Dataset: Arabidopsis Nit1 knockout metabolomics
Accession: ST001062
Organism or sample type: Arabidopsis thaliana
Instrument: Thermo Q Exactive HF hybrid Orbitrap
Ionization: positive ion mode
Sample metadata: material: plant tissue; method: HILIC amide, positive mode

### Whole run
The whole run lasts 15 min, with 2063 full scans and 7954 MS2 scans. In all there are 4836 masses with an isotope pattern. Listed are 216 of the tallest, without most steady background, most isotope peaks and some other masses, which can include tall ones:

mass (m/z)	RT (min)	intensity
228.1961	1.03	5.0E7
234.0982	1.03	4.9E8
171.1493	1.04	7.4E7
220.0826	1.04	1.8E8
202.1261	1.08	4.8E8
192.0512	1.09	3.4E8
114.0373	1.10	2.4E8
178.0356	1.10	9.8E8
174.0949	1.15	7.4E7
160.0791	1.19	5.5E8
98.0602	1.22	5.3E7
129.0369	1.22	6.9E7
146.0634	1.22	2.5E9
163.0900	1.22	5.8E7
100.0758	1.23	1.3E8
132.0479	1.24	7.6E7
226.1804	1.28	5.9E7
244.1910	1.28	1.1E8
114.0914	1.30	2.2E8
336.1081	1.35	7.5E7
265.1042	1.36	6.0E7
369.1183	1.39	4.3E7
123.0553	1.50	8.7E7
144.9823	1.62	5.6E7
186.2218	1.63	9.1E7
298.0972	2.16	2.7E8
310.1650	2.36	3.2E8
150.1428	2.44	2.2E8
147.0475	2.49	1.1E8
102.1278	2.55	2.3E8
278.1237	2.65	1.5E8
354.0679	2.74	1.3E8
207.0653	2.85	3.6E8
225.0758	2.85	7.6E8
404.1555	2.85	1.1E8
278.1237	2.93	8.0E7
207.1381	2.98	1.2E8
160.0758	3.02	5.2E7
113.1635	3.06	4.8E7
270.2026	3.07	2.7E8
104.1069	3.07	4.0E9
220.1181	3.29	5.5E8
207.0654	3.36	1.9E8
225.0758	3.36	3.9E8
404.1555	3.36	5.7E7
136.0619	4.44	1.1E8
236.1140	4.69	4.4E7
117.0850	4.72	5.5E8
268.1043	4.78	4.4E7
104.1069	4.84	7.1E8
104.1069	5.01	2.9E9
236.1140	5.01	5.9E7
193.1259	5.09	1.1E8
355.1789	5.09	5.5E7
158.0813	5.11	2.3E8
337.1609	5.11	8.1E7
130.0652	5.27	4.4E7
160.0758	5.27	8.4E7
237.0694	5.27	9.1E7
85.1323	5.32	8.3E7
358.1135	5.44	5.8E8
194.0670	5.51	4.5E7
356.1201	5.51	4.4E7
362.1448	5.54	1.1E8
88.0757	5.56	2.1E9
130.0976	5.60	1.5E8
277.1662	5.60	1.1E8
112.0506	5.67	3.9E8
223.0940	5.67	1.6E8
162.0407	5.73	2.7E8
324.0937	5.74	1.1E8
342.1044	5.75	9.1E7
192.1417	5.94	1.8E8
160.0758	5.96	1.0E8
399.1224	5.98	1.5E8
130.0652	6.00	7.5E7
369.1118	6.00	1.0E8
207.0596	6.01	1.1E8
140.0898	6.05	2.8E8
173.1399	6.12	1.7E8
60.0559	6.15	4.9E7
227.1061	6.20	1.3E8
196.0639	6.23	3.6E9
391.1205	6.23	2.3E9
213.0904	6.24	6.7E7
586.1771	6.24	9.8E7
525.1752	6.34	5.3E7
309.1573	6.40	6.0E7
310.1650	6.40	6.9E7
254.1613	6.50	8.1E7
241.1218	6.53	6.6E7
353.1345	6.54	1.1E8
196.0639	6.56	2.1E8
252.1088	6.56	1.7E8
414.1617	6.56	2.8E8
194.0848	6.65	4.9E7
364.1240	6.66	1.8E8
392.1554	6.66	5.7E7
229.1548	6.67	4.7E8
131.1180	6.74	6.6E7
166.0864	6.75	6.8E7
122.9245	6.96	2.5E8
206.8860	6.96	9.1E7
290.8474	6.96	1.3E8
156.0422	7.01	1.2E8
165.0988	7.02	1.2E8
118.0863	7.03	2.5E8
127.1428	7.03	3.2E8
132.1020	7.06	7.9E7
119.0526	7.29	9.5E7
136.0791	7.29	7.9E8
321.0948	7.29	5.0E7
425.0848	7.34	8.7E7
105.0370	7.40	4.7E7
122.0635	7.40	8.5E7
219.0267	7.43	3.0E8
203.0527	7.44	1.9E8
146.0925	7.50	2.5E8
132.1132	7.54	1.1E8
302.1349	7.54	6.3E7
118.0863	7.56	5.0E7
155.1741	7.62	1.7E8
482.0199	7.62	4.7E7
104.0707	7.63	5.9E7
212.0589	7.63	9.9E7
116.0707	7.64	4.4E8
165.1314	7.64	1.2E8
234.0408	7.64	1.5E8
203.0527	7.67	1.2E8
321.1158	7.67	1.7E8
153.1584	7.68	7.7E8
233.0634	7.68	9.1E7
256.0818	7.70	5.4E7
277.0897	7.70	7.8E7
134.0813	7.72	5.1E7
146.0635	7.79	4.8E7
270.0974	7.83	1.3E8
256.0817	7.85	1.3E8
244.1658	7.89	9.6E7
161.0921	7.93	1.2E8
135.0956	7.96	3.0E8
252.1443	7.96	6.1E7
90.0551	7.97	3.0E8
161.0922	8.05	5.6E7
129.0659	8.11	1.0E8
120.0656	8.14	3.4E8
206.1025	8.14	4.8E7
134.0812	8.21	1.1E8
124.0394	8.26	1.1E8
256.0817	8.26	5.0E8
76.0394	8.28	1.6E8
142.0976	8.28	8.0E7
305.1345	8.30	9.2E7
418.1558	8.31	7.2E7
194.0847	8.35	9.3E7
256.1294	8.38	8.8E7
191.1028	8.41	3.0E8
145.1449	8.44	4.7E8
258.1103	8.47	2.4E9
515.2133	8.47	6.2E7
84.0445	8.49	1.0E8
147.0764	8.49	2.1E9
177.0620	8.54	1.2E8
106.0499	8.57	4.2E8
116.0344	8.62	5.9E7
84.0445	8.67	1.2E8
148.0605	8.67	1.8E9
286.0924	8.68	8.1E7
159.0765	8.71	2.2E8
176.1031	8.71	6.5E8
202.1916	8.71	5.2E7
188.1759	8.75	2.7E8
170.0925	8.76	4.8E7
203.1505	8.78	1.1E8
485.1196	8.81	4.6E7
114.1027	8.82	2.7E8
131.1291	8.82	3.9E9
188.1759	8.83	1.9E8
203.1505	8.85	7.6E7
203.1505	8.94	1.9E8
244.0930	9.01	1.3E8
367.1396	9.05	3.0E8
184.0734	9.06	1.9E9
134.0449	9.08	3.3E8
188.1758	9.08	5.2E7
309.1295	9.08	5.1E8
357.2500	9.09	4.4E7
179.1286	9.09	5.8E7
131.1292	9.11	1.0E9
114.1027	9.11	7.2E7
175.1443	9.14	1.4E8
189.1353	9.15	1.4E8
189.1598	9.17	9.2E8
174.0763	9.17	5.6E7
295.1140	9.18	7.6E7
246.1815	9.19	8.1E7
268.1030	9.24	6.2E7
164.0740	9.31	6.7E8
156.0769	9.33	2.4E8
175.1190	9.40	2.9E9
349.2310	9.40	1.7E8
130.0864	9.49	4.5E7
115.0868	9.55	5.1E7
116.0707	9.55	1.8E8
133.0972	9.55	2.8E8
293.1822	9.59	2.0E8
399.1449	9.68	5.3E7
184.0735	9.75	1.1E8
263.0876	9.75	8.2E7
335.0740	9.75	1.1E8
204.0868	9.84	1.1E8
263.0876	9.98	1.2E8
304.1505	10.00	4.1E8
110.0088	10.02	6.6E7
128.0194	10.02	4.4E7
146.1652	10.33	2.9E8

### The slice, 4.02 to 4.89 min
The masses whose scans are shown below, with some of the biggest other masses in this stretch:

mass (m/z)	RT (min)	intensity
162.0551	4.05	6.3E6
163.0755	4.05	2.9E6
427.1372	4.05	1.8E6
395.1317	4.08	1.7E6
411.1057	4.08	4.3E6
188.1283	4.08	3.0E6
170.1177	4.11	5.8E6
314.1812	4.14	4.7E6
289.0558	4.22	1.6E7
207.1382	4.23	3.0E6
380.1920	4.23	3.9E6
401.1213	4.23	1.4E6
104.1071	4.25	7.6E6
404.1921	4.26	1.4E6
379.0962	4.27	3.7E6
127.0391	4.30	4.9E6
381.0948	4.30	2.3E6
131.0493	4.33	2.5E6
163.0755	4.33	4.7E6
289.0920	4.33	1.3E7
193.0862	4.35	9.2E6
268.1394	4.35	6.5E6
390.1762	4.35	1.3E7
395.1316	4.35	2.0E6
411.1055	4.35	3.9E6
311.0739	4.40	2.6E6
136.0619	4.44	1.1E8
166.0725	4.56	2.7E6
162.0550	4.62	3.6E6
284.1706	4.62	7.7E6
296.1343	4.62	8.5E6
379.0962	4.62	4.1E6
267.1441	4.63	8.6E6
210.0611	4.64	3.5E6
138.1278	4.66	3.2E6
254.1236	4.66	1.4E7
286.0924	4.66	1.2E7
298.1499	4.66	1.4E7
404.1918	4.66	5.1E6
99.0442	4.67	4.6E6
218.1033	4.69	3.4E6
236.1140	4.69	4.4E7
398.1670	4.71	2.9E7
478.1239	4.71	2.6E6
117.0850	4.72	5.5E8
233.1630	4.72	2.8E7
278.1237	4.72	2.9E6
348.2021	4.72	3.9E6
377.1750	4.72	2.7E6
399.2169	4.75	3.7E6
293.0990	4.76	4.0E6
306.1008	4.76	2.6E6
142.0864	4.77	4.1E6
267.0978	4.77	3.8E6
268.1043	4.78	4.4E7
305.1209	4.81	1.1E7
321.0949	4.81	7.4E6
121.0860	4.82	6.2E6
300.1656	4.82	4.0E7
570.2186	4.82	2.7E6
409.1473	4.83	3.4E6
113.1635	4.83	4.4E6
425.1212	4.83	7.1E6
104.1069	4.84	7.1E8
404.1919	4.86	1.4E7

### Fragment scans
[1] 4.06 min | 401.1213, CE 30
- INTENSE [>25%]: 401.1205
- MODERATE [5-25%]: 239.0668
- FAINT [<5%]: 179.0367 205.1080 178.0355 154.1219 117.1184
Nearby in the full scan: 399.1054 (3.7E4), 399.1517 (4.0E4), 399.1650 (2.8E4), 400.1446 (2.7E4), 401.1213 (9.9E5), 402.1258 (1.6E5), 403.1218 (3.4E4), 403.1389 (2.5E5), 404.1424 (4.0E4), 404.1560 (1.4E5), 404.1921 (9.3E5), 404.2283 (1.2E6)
Best ion formula, uncertain: C19H22NaO8+. A better scan would help confirm this.

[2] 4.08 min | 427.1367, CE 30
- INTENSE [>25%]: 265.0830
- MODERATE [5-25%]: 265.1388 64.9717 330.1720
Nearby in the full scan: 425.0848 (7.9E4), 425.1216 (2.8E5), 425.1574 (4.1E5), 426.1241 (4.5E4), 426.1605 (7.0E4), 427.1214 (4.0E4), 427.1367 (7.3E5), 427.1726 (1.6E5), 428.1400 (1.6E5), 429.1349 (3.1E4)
Ion C18H28KO9+, likely [M+K]+ of C18H28O9; structure open. Another ion of the same compound would help confirm this.
Peak formulas, by exact mass: 265.0830 C12H18KO4+

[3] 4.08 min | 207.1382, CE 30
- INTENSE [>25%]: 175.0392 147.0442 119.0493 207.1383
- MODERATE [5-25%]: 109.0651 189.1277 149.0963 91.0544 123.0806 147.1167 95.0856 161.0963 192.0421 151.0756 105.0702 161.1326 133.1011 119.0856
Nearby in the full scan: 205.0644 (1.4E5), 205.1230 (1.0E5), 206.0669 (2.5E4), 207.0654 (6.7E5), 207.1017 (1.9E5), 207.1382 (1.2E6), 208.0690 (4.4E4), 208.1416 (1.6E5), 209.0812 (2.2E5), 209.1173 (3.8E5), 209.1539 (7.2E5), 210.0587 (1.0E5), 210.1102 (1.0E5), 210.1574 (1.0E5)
The ion is C13H19O2+.
Ranked candidates for C13H18O2 [M+H]+: 3,5,5-trimethyl-4-[(E)-3-oxobut-1-enyl]cyclohex-2-en-1-one, CC(=O)C=CC1C(C)=CC(=O)CC1(C)C 0.08; 4-Oxo-b-ionone, CC(=O)C=CC1=C(C)C(=O)CCC1(C)C 0.03; something else 0.89
Peak formulas, by exact mass: 91.0544 C7H7+; 95.0856 C7H11+; 105.0702 C8H9+; 109.0651 C7H9O+ loss of C6H10O; 119.0493 C8H7O+ loss of C5H12O; 119.0856 C9H11+ loss of C4H8O2; 123.0806 C8H11O+ loss of C5H8O; 133.1011 C10H13+ loss of C3H6O2; 147.1167 C11H15+ loss of C2H4O2; 149.0963 C10H13O+ loss of C3H6O; 151.0756 C9H11O2+ loss of C4H8; 161.0963 C11H13O+ loss of C2H6O; 161.1326 C12H17+ loss of CH2O2; 189.1277 C13H17O+ loss of H2O; 207.1383 precursor

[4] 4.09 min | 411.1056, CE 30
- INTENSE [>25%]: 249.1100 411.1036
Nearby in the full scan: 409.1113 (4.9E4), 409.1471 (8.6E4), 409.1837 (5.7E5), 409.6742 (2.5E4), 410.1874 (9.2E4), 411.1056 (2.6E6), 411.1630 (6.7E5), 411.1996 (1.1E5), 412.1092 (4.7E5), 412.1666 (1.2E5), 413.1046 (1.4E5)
Best ion formula, uncertain: C20H20NaO8+. A better scan would help confirm this.

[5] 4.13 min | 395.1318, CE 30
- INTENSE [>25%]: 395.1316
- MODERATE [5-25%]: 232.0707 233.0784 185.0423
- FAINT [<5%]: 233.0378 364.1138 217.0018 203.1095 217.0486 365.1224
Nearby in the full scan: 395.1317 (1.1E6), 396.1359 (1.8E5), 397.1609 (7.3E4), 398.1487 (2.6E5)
Neutral formula C17H24O9 ([M+Na]+); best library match Syringin, SMILES c1(C=CCO)cc(OC)c(OC2OC(CO)C(O)C(O)C2O)c(OC)c1. No standard was run, so an isomer is possible.
Peak formulas, by exact mass: 185.0423 C6H10NaO5+; 232.0707 C11H13NaO4+•; 233.0784 C11H14NaO4+; 395.1316 precursor

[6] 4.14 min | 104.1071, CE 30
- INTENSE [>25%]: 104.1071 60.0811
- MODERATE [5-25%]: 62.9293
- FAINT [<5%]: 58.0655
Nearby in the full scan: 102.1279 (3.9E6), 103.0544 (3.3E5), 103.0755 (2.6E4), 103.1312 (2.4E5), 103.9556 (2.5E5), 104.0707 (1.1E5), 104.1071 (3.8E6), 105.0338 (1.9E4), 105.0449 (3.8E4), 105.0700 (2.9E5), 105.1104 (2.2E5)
Likely Choline, C[N+](C)(C)CCO (C5H14NO, [M]+). Likely class: Organonitrogen compounds.
Ranked candidates for C5H14NO [M]+: Choline, C[N+](C)(C)CCO 0.81; something else 0.19
Peak formulas, by exact mass: 58.0655 C3H8N+ dimethyliminium; 60.0811 C3H10N+ protonated trimethylamine; 104.1071 precursor

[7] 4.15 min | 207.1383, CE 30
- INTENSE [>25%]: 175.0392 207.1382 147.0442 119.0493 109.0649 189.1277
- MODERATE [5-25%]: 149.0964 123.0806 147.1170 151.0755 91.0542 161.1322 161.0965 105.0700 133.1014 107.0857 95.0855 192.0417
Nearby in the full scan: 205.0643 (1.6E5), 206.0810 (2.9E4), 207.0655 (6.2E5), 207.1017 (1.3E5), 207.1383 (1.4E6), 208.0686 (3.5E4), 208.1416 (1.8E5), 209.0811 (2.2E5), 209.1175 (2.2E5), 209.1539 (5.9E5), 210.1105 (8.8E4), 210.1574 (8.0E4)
The ion is C13H19O2+.
Ranked candidates for C13H18O2 [M+H]+: 3,5,5-trimethyl-4-[(E)-3-oxobut-1-enyl]cyclohex-2-en-1-one, CC(=O)C=CC1C(C)=CC(=O)CC1(C)C 0.08; 4-Oxo-b-ionone, CC(=O)C=CC1=C(C)C(=O)CCC1(C)C 0.03; something else 0.89
Peak formulas, by exact mass: 91.0542 C7H7+; 95.0855 C7H11+; 105.0700 C8H9+; 107.0857 C8H11+; 109.0649 C7H9O+ loss of C6H10O; 119.0493 C8H7O+ loss of C5H12O; 123.0806 C8H11O+ loss of C5H8O; 133.1014 C10H13+ loss of C3H6O2; 147.1170 C11H15+ loss of C2H4O2; 149.0964 C10H13O+ loss of C3H6O; 151.0755 C9H11O2+ loss of C4H8; 161.0965 C11H13O+ loss of C2H6O; 161.1322 C12H17+ loss of CH2O2; 189.1277 C13H17O+ loss of H2O; 207.1382 precursor

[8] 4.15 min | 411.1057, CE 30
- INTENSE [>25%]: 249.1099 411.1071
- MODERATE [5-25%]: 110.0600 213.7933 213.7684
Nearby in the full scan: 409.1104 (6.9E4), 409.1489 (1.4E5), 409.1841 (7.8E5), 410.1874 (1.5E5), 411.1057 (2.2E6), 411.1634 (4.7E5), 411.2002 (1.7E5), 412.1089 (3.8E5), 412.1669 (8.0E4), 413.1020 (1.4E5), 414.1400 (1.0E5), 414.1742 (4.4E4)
Elutes with scan 5, and the two masses fit one molecule, C17H24O9, as [M+Na]+ there and [M+K]+ here. Without that clue: Best ion formula, uncertain: C20H20NaO8+. A better scan would help confirm this.

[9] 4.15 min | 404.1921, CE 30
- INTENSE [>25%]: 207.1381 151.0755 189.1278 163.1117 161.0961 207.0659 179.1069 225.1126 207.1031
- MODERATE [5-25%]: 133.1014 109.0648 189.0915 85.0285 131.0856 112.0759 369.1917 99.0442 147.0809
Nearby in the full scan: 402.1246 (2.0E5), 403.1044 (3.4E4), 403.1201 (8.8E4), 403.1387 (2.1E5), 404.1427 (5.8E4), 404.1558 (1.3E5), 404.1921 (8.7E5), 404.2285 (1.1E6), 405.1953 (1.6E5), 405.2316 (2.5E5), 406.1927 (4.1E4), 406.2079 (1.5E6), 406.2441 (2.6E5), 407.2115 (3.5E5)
Ion C18H30NO9+, likely [M+NH4]+ of C18H26O9; structure open. The spectrum may be mixed.
Peak formulas, by exact mass: 85.0285 C4H5O2+; 99.0442 C5H7O2+; 109.0648 C7H9O+; 131.0856 C10H11+; 133.1014 C10H13+; 147.0809 C10H11O+; 151.0755 C9H11O2+; 161.0961 C11H13O+; 163.1117 C11H15O+; 179.1069 C11H15O2+; 189.0915 C12H13O2+; 189.1278 C13H17O+; 207.0659 C11H11O4+; 207.1381 C13H19O2+; 225.1126 C12H17O4+

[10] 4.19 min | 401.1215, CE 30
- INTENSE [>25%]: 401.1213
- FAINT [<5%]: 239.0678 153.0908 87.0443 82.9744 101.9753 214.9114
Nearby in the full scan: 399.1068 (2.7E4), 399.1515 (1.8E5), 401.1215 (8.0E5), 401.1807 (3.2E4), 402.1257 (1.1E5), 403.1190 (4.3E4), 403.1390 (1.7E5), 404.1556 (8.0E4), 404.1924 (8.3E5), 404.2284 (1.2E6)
Best ion formula, uncertain: C19H22NaO8+. A better scan would help confirm this.
Peak formulas, by exact mass: 82.9744 CNaO3+; 87.0443 C4H7O2+; 153.0908 C9H13O2+; 239.0678 C13H12NaO3+; 401.1213 precursor

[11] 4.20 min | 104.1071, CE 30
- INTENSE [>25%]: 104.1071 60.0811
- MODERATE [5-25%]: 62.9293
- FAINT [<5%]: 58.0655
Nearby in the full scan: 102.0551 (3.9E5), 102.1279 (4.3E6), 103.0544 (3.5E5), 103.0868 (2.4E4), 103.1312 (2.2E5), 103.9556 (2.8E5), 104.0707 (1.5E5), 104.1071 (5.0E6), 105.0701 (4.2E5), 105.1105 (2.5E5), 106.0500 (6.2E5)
Likely Choline, C[N+](C)(C)CCO (C5H14NO, [M]+).
Ranked candidates for C5H14NO [M]+: Choline, C[N+](C)(C)CCO 0.81; something else 0.19
Peak formulas, by exact mass: 58.0655 C3H8N+ dimethyliminium; 60.0811 C3H10N+ protonated trimethylamine; 104.1071 precursor

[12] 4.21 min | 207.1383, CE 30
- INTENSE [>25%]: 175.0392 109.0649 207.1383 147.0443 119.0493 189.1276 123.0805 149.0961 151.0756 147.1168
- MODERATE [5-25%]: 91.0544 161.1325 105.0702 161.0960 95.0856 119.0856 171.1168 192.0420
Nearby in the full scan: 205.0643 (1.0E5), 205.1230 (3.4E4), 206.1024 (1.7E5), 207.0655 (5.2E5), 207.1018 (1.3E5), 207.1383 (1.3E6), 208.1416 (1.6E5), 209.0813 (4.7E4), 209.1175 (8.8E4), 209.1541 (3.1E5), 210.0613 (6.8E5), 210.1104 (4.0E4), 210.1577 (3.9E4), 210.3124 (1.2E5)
Ion C13H19O2+, likely [M+H]+ of C13H18O2; structure open.
Ranked candidates for C13H18O2 [M+H]+: CC1=CCC2(O1)C(C)=CC(=O)CC2(C)C 0.08; 3,5,5-trimethyl-4-[(E)-3-oxobut-1-enyl]cyclohex-2-en-1-one, CC(=O)C=CC1C(C)=CC(=O)CC1(C)C 0.08; CC1=CC2=CCC(C)(C)C2(O)CC(=O)C1 0.04; something else 0.80
Peak formulas, by exact mass: 91.0544 C7H7+; 95.0856 C7H11+; 105.0702 C8H9+; 109.0649 C7H9O+ loss of C6H10O; 119.0493 C8H7O+ loss of C5H12O; 119.0856 C9H11+ loss of C4H8O2; 123.0805 C8H11O+ loss of C5H8O; 147.1168 C11H15+ loss of C2H4O2; 149.0961 C10H13O+ loss of C3H6O; 151.0756 C9H11O2+ loss of C4H8; 161.0960 C11H13O+ loss of C2H6O; 161.1325 C12H17+ loss of CH2O2; 171.1168 C13H15+ loss of 2 H2O; 189.1276 C13H17O+ loss of H2O; 207.1383 precursor

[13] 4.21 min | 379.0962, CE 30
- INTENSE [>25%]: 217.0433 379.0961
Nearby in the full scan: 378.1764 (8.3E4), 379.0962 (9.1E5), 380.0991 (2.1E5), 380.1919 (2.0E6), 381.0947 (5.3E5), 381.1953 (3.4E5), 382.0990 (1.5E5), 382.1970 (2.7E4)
Best ion formula, uncertain: C17H19N2O6S+.
Ranked candidates for C17H18N2O6S [M+H]+: Hydroxycamalexin-O-hexoside, OCC1OC(Oc2ccc3[nH]cc(-c4nccs4)c3c2)C(O)C(O)C1O 0.20; Cc1cc(-c2ccco2)c(C#N)c(=S)n1C1OC(CO)C(O)C(O)C1O 0.05; something else 0.75
Peak formulas, by exact mass: 217.0433 C11H9N2OS+; 379.0961 precursor

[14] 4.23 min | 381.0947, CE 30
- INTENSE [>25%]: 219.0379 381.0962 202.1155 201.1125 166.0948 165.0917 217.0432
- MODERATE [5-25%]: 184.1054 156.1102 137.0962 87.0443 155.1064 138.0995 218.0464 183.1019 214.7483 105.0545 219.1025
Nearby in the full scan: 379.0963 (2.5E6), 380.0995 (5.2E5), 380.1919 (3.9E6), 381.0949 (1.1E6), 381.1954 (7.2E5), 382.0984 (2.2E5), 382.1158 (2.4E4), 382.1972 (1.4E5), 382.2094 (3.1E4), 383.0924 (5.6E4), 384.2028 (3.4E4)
Fragments with one fitting formula: 155.1064 C9H15O2+, 137.0962 C9H13O+, 105.0545 C4H9O3+, 87.0443 C4H7O2+.

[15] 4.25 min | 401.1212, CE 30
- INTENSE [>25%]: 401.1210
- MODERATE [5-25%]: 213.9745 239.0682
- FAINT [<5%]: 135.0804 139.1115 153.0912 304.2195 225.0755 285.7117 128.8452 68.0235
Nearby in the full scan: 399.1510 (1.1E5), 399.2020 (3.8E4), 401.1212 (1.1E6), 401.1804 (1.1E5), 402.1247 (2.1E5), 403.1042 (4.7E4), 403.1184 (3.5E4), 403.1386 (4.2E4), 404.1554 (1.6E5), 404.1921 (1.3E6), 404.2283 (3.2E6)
Ion C19H22NaO8+, likely [M+Na]+ of C19H22O8; structure open. A better scan would help confirm this.
Ranked candidates for C19H22O8 [M+Na]+: Cc1c(OC2OC(CO)C(O)C(O)C2O)ccc2c3c(c(=O)oc12)CCC3 0.05; Cc1cc(OC2OC(CO)C(O)C(O)C2O)c2c3c(c(=O)oc2c1)CCC3 0.05; O=c1oc2cc(OC3OC(CO)C(O)C(O)C3O)ccc2c2c1CCCC2 0.03; something else 0.87
Peak formulas, by exact mass: 135.0804 C9H11O+; 139.1115 C9H15O+; 153.0912 C9H13O2+; 225.0755 C11H13O5+; 239.0682 C13H12NaO3+; 401.1210 precursor

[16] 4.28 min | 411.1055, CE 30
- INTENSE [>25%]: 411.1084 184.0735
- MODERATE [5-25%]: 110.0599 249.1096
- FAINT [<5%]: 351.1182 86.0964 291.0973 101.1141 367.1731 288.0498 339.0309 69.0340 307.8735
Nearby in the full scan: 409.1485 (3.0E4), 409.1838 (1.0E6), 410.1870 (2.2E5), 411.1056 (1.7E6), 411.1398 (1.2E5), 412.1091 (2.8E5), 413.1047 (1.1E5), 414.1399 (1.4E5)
Fragments with one fitting formula: 110.0599 C6H8NO+, 86.0964 C5H12N+, 69.0340 C4H5O+.

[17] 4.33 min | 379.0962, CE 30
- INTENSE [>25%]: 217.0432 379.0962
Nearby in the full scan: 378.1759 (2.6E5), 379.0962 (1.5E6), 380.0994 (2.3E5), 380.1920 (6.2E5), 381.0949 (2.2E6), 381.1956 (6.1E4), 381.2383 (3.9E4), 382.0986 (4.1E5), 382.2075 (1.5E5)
Best ion formula, uncertain: C17H19N2O6S+.
Ranked candidates for C17H18N2O6S [M+H]+: Hydroxycamalexin-O-hexoside, OCC1OC(Oc2ccc3[nH]cc(-c4nccs4)c3c2)C(O)C(O)C1O 0.20; Cc1cc(-c2ccco2)c(C#N)c(=S)n1C1OC(CO)C(O)C(O)C1O 0.05; something else 0.75
Peak formulas, by exact mass: 217.0432 C11H9N2OS+; 379.0962 precursor

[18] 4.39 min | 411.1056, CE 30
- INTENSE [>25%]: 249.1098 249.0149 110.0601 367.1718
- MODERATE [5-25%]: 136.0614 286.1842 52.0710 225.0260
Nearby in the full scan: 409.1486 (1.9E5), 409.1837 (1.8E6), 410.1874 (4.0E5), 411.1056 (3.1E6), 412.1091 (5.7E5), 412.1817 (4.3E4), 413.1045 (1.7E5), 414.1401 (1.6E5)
Fragments with one fitting formula: 136.0614 C5H6N5+, 110.0601 C6H8NO+. Often a marker: 136.0614 (protonated adenine); isomers are possible.

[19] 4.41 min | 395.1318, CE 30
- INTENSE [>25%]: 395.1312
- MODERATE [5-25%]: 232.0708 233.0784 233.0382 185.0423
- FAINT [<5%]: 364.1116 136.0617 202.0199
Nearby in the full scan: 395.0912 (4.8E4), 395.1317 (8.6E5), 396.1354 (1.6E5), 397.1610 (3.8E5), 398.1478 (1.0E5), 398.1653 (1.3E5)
[M+Na]+ of C17H24O9; probably Syringin, COc1cc(C=CCO)cc(OC)c1OC1OC(CO)C(O)C(O)C1O or a near isomer.
Peak formulas, by exact mass: 185.0423 C6H10NaO5+; 232.0708 C11H13NaO4+•; 233.0784 C11H14NaO4+; 395.1312 precursor

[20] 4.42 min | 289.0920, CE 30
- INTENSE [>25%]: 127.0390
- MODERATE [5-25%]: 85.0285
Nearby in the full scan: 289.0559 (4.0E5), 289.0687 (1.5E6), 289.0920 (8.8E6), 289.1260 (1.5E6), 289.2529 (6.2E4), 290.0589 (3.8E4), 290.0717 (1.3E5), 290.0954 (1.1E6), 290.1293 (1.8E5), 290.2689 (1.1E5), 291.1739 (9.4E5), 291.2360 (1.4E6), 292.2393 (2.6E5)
The ion is C12H17O8+.
Peak formulas, by exact mass: 85.0285 C4H5O2+; 127.0390 C6H7O3+

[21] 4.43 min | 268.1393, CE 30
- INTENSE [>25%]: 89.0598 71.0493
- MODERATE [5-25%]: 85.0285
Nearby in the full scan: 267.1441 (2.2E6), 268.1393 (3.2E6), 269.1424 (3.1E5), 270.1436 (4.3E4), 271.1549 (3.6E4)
The ion is C10H22NO7+.
Peak formulas, by exact mass: 71.0493 C4H7O+; 85.0285 C4H5O2+; 89.0598 C4H9O2+

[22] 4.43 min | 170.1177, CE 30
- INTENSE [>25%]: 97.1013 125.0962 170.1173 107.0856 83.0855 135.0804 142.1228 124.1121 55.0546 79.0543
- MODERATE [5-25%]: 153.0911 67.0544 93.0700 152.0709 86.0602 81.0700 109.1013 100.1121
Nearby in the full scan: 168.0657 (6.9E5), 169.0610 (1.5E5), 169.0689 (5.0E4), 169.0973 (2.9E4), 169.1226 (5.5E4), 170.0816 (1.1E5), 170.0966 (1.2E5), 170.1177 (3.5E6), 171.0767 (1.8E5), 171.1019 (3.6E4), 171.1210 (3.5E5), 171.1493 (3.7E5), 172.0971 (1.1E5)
The ion is C9H16NO2+.
Peak formulas, by exact mass: 55.0546 C4H7+; 67.0544 C5H7+; 79.0543 C6H7+ loss of C3H9NO2; 81.0700 C6H9+ loss of C3H7NO2; 83.0855 C6H11+ loss of C3H5NO2; 86.0602 C4H8NO+ loss of C5H8O; 93.0700 C7H9+ loss of C2H7NO2; 97.1013 C7H13+ loss of C2H3NO2; 100.1121 C6H14N+ loss of C3H2O2; 107.0856 C8H11+ loss of CH5NO2; 109.1013 C8H13+ loss of CH3NO2; 124.1121 C8H14N+ loss of CH2O2; 125.0962 C8H13O+ loss of CH3NO; 135.0804 C9H11O+ loss of H2O + NH3; 142.1228 C8H16NO+ loss of CO; 153.0911 C9H13O2+ loss of NH3; 170.1173 precursor

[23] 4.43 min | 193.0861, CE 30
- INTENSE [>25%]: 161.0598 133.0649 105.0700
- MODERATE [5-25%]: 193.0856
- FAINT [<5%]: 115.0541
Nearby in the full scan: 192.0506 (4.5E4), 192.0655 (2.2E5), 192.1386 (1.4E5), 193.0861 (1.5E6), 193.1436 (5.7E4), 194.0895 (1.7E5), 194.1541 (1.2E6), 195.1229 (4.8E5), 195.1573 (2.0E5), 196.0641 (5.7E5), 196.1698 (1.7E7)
The ion is C11H13O3+. Likely class: Phenols.
Peak formulas, by exact mass: 105.0700 C8H9+ loss of C3H4O3; 115.0541 C9H7+ loss of C2H6O3; 133.0649 C9H9O+ loss of C2H4O2; 161.0598 C10H9O2+ loss of CH4O; 193.0856 precursor

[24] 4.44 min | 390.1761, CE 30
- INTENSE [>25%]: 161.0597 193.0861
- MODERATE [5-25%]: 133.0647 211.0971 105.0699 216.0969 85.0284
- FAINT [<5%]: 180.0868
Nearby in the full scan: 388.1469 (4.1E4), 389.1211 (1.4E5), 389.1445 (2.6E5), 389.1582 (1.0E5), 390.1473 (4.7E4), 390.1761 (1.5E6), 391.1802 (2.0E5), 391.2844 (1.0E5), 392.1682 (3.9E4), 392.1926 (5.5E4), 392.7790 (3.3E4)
Elutes with scan 19, and the two masses fit one molecule, C17H24O9, as [M+Na]+ there and [M+NH4]+ here. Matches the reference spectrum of Syringin. Formula C17H24O9, ion [M+NH4]+, structure COc1cc(C=CCO)cc(OC)c1OC1OC(CO)C(O)C(O)C1O. A positional isomer or stereoisomer could give the same spectrum.
Peak formulas, by exact mass: 85.0284 C4H5O2+; 105.0699 C8H9+; 133.0647 C9H9O+; 161.0597 C10H9O2+; 193.0861 C11H13O3+; 211.0971 C11H15O4+

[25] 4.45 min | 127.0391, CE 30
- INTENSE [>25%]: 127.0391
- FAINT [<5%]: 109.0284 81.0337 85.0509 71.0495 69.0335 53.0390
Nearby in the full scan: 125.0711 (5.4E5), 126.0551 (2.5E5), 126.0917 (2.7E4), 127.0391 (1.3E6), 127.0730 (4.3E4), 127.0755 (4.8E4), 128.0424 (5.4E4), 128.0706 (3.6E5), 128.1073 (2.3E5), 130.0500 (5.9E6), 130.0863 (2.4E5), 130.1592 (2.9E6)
The ion is C6H7O3+.
Peak formulas, by exact mass: 53.0390 C4H5+ loss of C2H2O3; 69.0335 C4H5O+ loss of C2H2O2; 71.0495 C4H7O+ loss of C2O2; 81.0337 C5H5O+ loss of CH2O2; 109.0284 C6H5O2+ loss of H2O; 127.0391 precursor

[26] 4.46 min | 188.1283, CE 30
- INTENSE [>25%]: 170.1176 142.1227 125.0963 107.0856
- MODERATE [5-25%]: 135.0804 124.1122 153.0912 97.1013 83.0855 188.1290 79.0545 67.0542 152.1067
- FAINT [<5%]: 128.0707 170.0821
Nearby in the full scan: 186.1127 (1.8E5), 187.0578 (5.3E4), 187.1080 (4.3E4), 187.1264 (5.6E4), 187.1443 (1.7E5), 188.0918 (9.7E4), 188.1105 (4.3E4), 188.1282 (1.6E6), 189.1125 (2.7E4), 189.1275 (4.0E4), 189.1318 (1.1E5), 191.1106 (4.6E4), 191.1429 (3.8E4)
Ion C9H18NO3+, likely [M+H]+ of C9H17NO3; structure open.
Ranked candidates for C9H17NO3 [M+H]+: 9-amino-9-oxononanoic acid, NC(=O)CCCCCCCC(=O)O 0.35; 8-amino-7-oxononanoic acid, CC(N)C(=O)CCCCCC(=O)O 0.07; 8-amino-2-methyl-8-oxooctanoic acid, CC(CCCCCC(N)=O)C(=O)O 0.05; something else 0.53
Peak formulas, by exact mass: 67.0542 C5H7+; 79.0545 C6H7+; 83.0855 C6H11+; 97.1013 C7H13+ loss of C2H5NO3; 107.0856 C8H11+; 124.1122 C8H14N+ loss of CH2O2 + H2O; 125.0963 C8H13O+ loss of CH5NO2; 128.0707 C6H10NO2+ loss of C3H8O; 135.0804 C9H11O+ loss of 2 H2O + NH3; 142.1227 C8H16NO+ loss of CH2O2; 152.1067 C9H14NO+ loss of 2 H2O; 153.0912 C9H13O2+ loss of H2O + NH3; 170.1176 C9H16NO2+ loss of H2O; 188.1290 precursor

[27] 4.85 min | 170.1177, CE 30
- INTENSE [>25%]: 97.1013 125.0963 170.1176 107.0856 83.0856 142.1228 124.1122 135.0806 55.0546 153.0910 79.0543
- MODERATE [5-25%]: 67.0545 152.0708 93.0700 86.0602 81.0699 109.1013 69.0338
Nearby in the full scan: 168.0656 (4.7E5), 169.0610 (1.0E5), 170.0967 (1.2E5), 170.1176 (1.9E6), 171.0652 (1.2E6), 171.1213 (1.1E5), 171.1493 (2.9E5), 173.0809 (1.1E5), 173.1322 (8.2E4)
The ion is C9H16NO2+.
Peak formulas, by exact mass: 55.0546 C4H7+; 67.0545 C5H7+; 69.0338 C4H5O+; 79.0543 C6H7+ loss of C3H9NO2; 81.0699 C6H9+ loss of C3H7NO2; 83.0856 C6H11+ loss of C3H5NO2; 86.0602 C4H8NO+ loss of C5H8O; 93.0700 C7H9+ loss of C2H7NO2; 97.1013 C7H13+ loss of C2H3NO2; 107.0856 C8H11+ loss of CH5NO2; 109.1013 C8H13+ loss of CH3NO2; 124.1122 C8H14N+ loss of CH2O2; 125.0963 C8H13O+ loss of CH3NO; 135.0806 C9H11O+ loss of H2O + NH3; 142.1228 C8H16NO+ loss of CO; 153.0910 C9H13O2+ loss of NH3; 170.1176 precursor

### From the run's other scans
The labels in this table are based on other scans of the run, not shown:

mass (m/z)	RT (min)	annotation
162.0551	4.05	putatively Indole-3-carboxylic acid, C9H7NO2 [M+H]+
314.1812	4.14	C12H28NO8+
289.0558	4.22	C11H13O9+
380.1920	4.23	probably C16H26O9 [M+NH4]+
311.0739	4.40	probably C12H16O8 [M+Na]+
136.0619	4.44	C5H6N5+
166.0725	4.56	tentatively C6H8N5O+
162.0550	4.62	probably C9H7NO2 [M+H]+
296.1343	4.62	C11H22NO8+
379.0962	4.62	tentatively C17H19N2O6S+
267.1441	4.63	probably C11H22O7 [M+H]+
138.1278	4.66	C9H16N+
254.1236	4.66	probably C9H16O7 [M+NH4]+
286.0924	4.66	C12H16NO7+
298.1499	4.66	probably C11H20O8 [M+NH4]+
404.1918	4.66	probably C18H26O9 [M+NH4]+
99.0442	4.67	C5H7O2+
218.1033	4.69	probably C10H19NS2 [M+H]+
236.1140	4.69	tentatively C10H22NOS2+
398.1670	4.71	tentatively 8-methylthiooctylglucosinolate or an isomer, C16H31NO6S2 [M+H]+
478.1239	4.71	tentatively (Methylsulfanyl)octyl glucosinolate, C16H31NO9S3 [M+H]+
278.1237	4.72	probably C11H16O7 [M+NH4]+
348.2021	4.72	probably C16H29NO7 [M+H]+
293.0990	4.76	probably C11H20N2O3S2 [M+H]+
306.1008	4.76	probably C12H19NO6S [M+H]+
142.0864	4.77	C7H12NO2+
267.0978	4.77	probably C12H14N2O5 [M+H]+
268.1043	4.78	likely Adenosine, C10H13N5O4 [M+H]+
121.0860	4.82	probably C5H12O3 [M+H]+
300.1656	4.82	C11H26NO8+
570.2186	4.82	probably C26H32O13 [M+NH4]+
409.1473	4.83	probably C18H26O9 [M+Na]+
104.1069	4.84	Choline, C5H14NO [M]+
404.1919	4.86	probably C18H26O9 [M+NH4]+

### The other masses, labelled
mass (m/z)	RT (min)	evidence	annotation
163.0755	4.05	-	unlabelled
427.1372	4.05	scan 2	probably C18H28O9 [M+K]+
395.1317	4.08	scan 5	putatively Syringin or an isomer, C17H24O9 [M+Na]+
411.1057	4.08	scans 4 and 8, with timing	tentatively C20H20NaO8+, though it may just be [M+K]+ of the molecule that gives 395.1317 (putatively Syringin or an isomer)
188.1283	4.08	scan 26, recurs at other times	probably C9H17NO3 [M+H]+ (perhaps background, or a peak's tail)
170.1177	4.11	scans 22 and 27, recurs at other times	C9H16NO2+ (perhaps background, or a peak's tail)
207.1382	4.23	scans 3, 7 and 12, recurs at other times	probably C13H18O2 [M+H]+ (perhaps background, or a peak's tail)
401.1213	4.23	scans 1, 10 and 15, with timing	probably C19H22O8 [M+Na]+, though it may just be [M+K]+ of the molecule that gives 380.1920 (C16H26O9)
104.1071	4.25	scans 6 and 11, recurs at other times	likely Choline, C5H14NO [M]+ (perhaps background, or a peak's tail)
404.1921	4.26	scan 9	probably C18H26O9 [M+NH4]+ (the spectrum may be mixed)
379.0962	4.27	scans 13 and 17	tentatively C17H19N2O6S+
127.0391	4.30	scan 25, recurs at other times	C6H7O3+ (perhaps background, or a peak's tail)
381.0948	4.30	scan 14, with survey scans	probably an isotope peak of 379.0962
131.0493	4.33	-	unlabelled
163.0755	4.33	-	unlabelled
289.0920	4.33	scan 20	C12H17O8+
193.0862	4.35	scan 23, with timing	C11H13O3+, probably an in-source fragment of the molecule that gives 390.1762 (putatively Syringin or an isomer)
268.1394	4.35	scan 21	C10H22NO7+
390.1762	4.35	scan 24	putatively Syringin or an isomer, C17H24O9 [M+NH4]+
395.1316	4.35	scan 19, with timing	probably [M+Na]+ of the molecule that gives 390.1762 (putatively Syringin or an isomer)
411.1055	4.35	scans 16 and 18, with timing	probably [M+K]+ of the molecule that gives 390.1762 (putatively Syringin or an isomer)
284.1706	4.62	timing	probably [M+NH4]+ of the molecule that gives 267.1441 (C11H22O7)
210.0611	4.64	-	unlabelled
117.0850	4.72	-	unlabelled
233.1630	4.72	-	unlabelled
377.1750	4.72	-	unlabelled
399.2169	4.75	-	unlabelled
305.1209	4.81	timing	probably [M+Na]+ of the molecule that gives 300.1656 (C11H22O8)
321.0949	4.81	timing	probably [M+K]+ of the molecule that gives 300.1656 (C11H22O8)
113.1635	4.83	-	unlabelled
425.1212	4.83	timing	probably [M+K]+ of the molecule that gives 404.1919 (C18H26O9)

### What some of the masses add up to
- At 4.35 min, 4 masses probably come from one molecule, putatively Syringin or an isomer (C17H24O9): 390.1762 [M+NH4]+, 395.1316 [M+Na]+, 411.1055 [M+K]+ and 193.0862 fragment.
- At 4.63 min, 2 masses probably come from one molecule, C11H22O7: 267.1441 [M+H]+ and 284.1706 [M+NH4]+.
- At 4.82 min, 3 masses probably come from one molecule, C11H22O8: 300.1656 [M+NH4]+, 305.1209 [M+Na]+ and 321.0949 [M+K]+.
- At 4.86 min, 2 masses probably come from one molecule, C18H26O9: 404.1919 [M+NH4]+ and 425.1212 [M+K]+.